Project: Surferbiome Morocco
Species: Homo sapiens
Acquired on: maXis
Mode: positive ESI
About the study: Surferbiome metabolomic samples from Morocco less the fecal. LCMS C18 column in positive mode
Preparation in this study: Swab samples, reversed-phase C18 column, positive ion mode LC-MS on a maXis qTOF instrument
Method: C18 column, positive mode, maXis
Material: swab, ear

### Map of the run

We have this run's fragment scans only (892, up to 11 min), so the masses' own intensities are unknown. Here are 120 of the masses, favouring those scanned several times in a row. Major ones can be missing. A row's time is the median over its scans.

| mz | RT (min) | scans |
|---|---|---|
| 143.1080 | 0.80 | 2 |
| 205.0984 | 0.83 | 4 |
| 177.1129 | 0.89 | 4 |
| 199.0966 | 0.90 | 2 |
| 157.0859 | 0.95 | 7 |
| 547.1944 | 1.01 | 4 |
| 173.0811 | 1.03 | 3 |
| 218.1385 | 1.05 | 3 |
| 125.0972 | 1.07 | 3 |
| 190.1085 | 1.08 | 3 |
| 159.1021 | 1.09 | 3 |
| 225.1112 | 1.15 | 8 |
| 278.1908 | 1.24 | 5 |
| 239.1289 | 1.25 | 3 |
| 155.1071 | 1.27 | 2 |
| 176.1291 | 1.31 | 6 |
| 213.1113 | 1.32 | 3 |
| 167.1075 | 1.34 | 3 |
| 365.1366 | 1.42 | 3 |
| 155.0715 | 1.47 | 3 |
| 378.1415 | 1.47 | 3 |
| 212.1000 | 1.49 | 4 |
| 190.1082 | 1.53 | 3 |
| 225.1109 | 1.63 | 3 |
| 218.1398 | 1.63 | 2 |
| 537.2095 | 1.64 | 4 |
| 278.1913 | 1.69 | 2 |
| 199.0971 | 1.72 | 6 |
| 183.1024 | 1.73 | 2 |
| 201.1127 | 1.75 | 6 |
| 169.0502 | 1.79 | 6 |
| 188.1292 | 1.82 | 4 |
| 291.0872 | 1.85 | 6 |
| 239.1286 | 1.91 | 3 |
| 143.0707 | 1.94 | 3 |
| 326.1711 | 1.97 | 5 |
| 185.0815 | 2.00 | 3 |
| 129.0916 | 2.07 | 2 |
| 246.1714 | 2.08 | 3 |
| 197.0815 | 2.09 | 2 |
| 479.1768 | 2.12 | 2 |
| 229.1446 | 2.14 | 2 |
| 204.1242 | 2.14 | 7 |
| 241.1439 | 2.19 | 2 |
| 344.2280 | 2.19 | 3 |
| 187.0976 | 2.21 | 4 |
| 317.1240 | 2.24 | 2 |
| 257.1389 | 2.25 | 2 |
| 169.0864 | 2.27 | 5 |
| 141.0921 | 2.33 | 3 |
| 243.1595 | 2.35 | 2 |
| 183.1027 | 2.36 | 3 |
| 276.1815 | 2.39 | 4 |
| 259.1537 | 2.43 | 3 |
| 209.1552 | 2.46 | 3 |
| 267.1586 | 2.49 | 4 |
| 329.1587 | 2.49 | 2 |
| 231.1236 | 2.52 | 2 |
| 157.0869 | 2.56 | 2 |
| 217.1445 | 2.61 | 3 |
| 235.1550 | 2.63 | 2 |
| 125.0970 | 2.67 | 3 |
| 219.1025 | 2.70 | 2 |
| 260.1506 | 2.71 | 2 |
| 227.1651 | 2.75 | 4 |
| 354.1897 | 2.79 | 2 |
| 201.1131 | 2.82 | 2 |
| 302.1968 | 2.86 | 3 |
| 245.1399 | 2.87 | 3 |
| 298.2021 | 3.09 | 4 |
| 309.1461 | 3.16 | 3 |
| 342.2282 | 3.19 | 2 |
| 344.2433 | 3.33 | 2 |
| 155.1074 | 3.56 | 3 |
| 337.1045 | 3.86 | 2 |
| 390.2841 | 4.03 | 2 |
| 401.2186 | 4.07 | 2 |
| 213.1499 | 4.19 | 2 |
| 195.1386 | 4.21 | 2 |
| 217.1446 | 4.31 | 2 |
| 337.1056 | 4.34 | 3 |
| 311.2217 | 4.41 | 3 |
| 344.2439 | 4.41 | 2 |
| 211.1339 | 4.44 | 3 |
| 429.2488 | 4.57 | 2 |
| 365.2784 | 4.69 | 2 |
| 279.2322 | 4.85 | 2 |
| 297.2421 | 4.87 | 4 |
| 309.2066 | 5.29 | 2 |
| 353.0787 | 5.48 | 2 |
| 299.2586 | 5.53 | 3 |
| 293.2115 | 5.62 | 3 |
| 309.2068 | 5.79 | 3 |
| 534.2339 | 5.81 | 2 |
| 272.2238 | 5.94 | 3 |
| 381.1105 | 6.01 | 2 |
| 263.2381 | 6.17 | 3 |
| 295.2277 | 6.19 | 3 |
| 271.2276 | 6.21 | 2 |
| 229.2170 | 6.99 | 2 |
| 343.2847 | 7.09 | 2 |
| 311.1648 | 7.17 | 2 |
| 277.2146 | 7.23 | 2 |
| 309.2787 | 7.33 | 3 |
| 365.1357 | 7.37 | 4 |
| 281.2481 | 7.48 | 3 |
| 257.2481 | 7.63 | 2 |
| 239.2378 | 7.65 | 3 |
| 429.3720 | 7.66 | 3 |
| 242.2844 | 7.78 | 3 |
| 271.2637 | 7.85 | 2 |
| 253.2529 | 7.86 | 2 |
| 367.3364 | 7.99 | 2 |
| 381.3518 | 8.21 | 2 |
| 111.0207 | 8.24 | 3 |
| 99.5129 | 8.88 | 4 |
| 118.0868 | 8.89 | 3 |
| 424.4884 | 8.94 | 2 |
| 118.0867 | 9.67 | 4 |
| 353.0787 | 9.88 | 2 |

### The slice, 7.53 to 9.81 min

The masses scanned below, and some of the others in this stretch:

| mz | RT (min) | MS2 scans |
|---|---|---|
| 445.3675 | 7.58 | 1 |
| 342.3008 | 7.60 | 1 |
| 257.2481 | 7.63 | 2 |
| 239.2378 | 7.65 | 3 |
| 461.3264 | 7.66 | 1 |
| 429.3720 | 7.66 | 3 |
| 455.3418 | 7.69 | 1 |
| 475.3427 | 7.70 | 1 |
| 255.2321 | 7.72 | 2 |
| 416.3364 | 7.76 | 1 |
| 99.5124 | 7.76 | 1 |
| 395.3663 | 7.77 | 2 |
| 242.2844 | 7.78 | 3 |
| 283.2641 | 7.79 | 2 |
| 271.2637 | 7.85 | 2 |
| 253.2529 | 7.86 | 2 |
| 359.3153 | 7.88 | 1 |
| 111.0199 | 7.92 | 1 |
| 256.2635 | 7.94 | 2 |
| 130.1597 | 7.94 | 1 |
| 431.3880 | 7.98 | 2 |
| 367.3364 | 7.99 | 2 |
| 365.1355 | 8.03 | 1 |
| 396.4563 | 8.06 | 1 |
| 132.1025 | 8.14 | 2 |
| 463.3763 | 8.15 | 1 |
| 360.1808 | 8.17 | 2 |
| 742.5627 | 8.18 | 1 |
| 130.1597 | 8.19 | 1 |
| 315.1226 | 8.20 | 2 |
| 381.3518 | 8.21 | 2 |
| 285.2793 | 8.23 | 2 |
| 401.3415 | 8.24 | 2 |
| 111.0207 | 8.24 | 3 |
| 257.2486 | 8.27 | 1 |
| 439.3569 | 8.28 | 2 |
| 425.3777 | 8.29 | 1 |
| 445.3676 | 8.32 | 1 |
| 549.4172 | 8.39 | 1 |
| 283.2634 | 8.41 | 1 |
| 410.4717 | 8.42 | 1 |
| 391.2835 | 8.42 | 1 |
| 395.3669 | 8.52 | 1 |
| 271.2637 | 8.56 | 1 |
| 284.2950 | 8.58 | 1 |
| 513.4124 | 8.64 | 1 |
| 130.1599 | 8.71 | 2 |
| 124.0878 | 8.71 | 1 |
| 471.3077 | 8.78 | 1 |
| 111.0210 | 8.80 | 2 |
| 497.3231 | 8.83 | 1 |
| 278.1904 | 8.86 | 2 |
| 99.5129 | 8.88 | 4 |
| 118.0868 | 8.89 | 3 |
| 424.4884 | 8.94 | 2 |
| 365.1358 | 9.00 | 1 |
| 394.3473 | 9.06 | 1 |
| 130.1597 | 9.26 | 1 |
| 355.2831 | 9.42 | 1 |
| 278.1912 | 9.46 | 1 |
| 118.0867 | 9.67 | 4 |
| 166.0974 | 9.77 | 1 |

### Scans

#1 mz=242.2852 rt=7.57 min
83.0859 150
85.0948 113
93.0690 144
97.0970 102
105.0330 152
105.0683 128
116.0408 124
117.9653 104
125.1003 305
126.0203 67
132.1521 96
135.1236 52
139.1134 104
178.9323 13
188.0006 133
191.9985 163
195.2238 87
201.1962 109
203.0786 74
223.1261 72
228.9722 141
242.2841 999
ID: Best ion formula, uncertain: C16H36N+. This scan alone may not settle the call.

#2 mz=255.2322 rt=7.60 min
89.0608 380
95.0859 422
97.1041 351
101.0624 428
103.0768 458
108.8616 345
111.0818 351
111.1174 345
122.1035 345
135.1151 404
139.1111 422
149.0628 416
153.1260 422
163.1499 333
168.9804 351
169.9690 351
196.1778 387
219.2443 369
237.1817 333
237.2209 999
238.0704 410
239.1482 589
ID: Best ion formula, uncertain: C16H31O2+. Some main peaks are unassigned, so the spectrum may be mixed.

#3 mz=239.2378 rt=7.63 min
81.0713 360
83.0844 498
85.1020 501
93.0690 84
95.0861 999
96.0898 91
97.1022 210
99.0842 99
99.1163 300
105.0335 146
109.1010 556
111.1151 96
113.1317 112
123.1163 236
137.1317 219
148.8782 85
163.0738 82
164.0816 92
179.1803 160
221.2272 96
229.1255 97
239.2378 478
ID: The ion is C16H31O+. Class: Fatty Acyls.
Peak assignments: 239.2378 = C16H31O+ precursor; 221.2272 = C16H29+ loss of H2O; 179.1803 = C13H23+ loss of C3H8O; 123.1163 = C9H15+; 113.1317 = C8H17+; 109.1010 = C8H13+; 99.1163 = C7H15+; 97.1022 = C7H13+; 95.0861 = C7H11+; 93.0690 = C7H9+; 85.1020 = C6H13+; 81.0713 = C6H9+

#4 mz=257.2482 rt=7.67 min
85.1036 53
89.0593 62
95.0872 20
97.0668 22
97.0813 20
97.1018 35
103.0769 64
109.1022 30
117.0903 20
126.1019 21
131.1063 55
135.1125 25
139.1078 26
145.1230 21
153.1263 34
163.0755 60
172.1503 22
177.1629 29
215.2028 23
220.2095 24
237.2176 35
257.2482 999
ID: The ion is C16H33O2+.

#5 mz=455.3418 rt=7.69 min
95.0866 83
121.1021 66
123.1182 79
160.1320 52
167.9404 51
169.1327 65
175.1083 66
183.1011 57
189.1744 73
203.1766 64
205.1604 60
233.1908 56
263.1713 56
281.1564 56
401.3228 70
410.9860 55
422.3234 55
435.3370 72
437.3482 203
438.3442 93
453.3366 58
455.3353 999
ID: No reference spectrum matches. No confident formula. Precursor loses HF to 435.3370. Fragments with one fitting formula: 123.1182 C9H15+, 95.0866 C7H11+.

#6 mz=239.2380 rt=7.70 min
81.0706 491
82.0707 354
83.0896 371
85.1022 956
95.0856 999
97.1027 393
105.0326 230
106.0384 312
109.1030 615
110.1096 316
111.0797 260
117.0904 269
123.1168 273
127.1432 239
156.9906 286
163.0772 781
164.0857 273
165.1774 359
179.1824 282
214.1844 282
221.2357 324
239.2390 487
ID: Best ion formula, uncertain: C16H31O+.

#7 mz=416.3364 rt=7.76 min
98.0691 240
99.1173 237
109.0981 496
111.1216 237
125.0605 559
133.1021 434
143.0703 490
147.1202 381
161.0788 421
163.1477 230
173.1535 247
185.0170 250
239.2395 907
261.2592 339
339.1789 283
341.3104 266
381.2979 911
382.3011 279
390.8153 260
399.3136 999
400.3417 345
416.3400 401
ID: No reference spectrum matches. No confident formula. Precursor loses NH3 to 399.3136, H2O + NH3 to 381.2979. Fragments with one fitting formula: 99.1173 C7H15+.

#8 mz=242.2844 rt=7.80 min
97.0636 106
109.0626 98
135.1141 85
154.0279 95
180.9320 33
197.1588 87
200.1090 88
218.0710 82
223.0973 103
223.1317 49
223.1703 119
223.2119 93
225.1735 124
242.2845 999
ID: Best ion formula, uncertain: C16H36N+. This scan alone may not settle the call.

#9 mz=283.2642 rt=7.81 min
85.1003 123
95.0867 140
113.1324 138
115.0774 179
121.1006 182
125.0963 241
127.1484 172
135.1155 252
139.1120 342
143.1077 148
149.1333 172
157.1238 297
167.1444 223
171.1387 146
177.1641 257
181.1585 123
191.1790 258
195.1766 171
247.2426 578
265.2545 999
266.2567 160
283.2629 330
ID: The ion is C18H35O2+.
Peak assignments: 283.2629 = C18H35O2+ precursor; 265.2545 = C18H33O+ loss of H2O; 247.2426 = C18H31+ loss of 2 H2O; 195.1766 = C13H23O+ loss of C5H12O; 181.1585 = C12H21O+; 171.1387 = C10H19O2+; 167.1444 = C11H19O+; 157.1238 = C9H17O2+; 149.1333 = C11H17+; 143.1077 = C8H15O2+; 139.1120 = C9H15O+; 127.1484 = C9H19+; 125.0963 = C8H13O+; 121.1006 = C9H13+; 115.0774 = C6H11O2+; 113.1324 = C8H17+; 95.0867 = C7H11+; 85.1003 = C6H13+

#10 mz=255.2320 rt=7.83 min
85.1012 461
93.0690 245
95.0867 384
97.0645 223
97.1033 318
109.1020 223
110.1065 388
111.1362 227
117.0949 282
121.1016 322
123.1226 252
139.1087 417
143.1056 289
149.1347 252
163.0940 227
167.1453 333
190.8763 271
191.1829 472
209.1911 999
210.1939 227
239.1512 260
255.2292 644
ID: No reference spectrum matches. Tentative formulas, best first: C16H31O2+ 0.24. Precursor loses C2H6O to 209.1911. Fragments with one fitting formula: 97.1033 C7H13+, 95.0867 C7H11+, 85.1012 C6H13+.

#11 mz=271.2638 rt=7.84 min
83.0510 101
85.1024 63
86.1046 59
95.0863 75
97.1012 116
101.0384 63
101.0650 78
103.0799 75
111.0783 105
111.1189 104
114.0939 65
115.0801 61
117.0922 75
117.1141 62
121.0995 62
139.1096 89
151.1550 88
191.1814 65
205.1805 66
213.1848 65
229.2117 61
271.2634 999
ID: Best ion formula, uncertain: C17H35O2+.

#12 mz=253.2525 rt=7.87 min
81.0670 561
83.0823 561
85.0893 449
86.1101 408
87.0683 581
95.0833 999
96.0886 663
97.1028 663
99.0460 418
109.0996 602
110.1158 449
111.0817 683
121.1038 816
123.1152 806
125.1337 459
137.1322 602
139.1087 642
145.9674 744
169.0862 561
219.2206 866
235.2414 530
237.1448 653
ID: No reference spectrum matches. No confident formula. Precursor loses H2O to 235.2414. Fragments with one fitting formula: 125.1337 C9H17+, 97.1028 C7H13+.

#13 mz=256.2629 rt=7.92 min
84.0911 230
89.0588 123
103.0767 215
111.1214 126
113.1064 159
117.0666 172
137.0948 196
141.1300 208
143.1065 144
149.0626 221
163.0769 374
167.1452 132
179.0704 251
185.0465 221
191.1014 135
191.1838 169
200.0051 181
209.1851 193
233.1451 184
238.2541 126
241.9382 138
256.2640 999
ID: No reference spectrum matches. No confident formula. Precursor loses H2O to 238.2541.

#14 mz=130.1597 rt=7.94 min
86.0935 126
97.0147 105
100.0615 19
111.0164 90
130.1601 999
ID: Best ion formula, uncertain: C8H20N+.

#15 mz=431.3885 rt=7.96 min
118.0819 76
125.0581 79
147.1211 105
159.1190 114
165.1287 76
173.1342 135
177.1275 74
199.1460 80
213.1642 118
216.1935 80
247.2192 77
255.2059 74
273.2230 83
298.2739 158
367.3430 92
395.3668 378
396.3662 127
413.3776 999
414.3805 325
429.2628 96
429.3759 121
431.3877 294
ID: Ion C29H51O2+, likely [M+H]+ of C29H50O2; structure open. This scan alone may not settle the call.
Structure candidates for C29H50O2 [M+H]+, most likely first: 0.15 Ikshusterol, CCC(CCC(C)C1CCC2C3C(O)C=C4CC(O)CCC4(C)C3CCC12C)C(C)C; 0.10 Stigmast-4-ene-3,6-diol, CCC(CCC(C)C1CCC2C3CC(O)C4=CC(O)CCC4(C)C3CCC12C)C(C)C; 0.05 CCC(CCC(C)C1CCC2C3CCC4CC(O)CCC4(C)C34OC4CC12C)C(C)C; 0.70 other
Peak assignments: 431.3877 = C29H51O2+ precursor; 413.3776 = C29H49O+ loss of H2O; 395.3668 = C29H47+ loss of 2 H2O; 367.3430 = C27H43+; 273.2230 = C19H29O+; 213.1642 = C16H21+; 177.1275 = C12H17O+; 173.1342 = C13H17+; 165.1287 = C11H17O+; 159.1190 = C12H15+

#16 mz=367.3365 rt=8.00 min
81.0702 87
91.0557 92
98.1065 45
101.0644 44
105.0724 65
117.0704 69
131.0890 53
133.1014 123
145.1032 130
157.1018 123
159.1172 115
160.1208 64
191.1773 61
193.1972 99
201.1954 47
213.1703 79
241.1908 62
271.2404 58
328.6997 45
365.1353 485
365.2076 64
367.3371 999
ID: Best ion formula, uncertain: C27H43+. This scan alone may not settle the call.

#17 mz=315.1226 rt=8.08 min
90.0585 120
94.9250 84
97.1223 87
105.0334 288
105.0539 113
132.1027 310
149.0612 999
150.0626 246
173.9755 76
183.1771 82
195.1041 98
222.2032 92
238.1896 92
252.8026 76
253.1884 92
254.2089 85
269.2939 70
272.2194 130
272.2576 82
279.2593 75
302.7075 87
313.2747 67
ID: Tentatively Diethylene glycol dibenzoate, O=C(OCCOCCOC(=O)c1ccccc1)c1ccccc1 (C18H18O5, [M+H]+).
Structure candidates for C18H18O5 [M+H]+, most likely first: 0.54 Diethylene glycol dibenzoate, O=C(OCCOCCOC(=O)c1ccccc1)c1ccccc1; 0.46 other
Peak assignments: 195.1041 = C11H15O3+; 149.0612 = C9H9O2+; 105.0539 = C4H9O3+; 105.0334 = C7H5O+

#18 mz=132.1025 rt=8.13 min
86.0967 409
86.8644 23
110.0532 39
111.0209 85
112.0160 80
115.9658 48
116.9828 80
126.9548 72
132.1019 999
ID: Ion C6H14NO2+, likely [M+H]+ of C6H13NO2; structure open. Class: Carboxylic acids and derivatives.
Structure candidates for C6H13NO2 [M+H]+, most likely first: 0.24 Leucine, CC(C)CC(N)C(=O)O; 0.10 Isoleucine, CCC(C)C(N)C(=O)O; 0.66 other
Peak assignments: 132.1019 = C6H14NO2+ precursor; 86.0967 = C5H12N+ loss of CH2O2

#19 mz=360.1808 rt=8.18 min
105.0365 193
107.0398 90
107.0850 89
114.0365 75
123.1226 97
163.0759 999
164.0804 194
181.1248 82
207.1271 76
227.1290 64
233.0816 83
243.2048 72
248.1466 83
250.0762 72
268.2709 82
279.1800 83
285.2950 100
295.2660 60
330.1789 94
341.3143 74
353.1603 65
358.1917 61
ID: The ion is C20H26NO5+. This scan alone may not settle the call.
Peak assignments: 248.1466 = C18H18N+; 233.0816 = C13H13O4+; 227.1290 = C12H19O4+; 181.1248 = C11H17O2+; 163.0759 = C10H11O2+; 107.0850 = C8H11+

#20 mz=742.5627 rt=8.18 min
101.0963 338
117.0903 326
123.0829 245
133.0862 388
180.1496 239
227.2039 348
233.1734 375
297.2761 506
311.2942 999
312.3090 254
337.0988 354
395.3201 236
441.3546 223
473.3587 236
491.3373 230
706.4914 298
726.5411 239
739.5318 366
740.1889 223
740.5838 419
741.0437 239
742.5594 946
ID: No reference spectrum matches. No confident formula. Fragments with one fitting formula: 123.0829 C8H11O+.

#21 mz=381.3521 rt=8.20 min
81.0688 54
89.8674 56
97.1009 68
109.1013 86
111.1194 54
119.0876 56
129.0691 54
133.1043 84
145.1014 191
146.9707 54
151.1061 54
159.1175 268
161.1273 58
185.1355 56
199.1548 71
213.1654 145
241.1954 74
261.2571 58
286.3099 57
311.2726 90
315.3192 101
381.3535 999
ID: Best ion formula, uncertain: C28H45+. This scan alone may not settle the call.

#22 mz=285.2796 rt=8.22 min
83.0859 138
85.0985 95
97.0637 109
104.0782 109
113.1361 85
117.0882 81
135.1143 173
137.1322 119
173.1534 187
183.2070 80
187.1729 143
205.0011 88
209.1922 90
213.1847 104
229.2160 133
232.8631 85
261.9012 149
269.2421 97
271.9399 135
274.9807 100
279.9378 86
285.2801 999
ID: Best ion formula, uncertain: C18H37O2+. This scan alone may not settle the call.

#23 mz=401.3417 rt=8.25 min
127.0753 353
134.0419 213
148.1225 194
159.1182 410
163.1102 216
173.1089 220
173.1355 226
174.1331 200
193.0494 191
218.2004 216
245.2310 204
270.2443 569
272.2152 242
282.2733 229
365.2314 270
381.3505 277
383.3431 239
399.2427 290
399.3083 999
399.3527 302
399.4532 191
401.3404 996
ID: Best ion formula, uncertain: C27H45O2+. This scan alone may not settle the call. Some main peaks are unassigned, so the spectrum may be mixed.

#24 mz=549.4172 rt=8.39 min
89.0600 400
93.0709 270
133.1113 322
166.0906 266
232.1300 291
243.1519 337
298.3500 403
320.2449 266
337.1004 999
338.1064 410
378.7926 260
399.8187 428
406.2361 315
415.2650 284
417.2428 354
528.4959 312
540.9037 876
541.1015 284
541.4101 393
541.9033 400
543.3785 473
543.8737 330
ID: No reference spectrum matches. No confident formula. Fragments with one fitting formula: 93.0709 C7H9+, 89.0600 C4H9O2+.

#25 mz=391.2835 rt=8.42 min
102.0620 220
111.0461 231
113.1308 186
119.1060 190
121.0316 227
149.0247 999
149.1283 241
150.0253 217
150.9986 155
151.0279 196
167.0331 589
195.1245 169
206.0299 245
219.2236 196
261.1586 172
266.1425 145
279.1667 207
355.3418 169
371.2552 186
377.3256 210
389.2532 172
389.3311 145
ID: Best ion formula, uncertain: C24H39O4+. Some main peaks are unassigned, so the spectrum may be mixed.

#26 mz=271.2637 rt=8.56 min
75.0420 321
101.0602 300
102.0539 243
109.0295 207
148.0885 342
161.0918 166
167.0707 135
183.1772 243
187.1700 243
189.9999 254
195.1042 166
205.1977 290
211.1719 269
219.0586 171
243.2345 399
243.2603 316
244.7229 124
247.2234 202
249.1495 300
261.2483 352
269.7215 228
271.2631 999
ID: Best ion formula, uncertain: C17H35O2+. This scan alone may not settle the call.

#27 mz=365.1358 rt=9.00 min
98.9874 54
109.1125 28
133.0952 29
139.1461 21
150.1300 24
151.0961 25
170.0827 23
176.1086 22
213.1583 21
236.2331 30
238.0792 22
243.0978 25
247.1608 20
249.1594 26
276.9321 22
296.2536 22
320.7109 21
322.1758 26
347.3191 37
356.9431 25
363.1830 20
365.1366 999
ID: Best ion formula, uncertain: C20H22NaO5+. This ion alone may not settle the call.

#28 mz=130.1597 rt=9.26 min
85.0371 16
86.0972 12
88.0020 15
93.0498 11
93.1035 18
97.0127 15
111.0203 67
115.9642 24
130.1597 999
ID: Best ion formula, uncertain: C8H20N+.

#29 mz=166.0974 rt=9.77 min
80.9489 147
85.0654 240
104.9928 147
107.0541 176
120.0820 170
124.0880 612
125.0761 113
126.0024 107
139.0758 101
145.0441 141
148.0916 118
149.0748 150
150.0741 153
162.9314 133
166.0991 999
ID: Best ion formula, uncertain: C8H12N3O+. This scan alone may not settle the call.

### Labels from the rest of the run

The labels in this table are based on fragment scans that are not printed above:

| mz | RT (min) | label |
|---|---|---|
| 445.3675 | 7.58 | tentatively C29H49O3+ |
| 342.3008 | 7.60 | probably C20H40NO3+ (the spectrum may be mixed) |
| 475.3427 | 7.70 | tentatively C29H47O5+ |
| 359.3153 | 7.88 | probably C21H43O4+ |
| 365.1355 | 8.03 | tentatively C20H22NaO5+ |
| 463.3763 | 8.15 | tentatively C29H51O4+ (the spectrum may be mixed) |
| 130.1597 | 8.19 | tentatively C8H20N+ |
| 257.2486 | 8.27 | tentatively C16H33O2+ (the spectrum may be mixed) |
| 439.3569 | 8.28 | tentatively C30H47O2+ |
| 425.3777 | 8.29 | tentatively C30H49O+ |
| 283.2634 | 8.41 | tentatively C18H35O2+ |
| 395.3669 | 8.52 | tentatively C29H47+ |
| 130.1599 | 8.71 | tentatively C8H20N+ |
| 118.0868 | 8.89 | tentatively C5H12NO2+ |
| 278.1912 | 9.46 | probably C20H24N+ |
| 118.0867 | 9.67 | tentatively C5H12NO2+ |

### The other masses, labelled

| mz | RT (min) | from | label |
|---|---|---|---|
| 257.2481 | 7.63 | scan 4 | probably C16H33O2+ |
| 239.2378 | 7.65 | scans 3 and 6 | C16H31O+ |
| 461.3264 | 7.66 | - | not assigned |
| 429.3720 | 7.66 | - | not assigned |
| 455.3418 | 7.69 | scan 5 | not assigned |
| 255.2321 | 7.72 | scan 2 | tentatively C16H31O2+ (the spectrum may be mixed) |
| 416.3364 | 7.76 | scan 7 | not assigned |
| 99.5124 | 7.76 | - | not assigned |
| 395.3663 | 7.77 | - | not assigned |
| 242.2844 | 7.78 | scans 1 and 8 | tentatively C16H36N+ |
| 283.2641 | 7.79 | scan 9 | C18H35O2+ |
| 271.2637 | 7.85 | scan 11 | tentatively C17H35O2+ |
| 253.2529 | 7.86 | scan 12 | not assigned |
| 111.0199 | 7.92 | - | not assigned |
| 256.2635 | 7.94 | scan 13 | not assigned |
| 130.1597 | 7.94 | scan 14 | tentatively C8H20N+ |
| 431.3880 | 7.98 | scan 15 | probably C29H50O2 [M+H]+ |
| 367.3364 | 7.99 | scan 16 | tentatively C27H43+ |
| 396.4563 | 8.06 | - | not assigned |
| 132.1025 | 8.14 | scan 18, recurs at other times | probably C6H13NO2 [M+H]+ (perhaps background, or a peak's tail) |
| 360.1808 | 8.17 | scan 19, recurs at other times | probably C20H26NO5+ (perhaps background, or a peak's tail) |
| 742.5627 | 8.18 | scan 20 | not assigned |
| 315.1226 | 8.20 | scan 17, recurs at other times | tentatively Diethylene glycol dibenzoate, C18H18O5 [M+H]+, usually a lab contaminant (perhaps background, or a peak's tail) |
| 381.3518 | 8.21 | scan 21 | tentatively C28H45+ |
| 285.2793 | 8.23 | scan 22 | tentatively C18H37O2+ |
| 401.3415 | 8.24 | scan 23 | tentatively C27H45O2+ (the spectrum may be mixed) |
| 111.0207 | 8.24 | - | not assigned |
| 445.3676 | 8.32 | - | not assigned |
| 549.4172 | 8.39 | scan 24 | not assigned |
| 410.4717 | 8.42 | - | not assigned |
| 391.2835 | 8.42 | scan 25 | tentatively C24H39O4+ (the spectrum may be mixed) |
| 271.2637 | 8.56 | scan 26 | tentatively C17H35O2+ |
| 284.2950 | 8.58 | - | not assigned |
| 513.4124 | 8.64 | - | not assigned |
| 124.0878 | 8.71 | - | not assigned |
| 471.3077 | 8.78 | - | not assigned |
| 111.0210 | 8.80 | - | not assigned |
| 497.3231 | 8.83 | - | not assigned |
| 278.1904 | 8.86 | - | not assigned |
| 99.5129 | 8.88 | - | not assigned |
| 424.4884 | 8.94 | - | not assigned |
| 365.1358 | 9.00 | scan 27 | tentatively C20H22NaO5+ |
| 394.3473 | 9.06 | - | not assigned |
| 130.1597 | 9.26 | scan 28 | tentatively C8H20N+ |
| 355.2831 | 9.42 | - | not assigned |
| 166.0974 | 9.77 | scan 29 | tentatively C8H12N3O+ |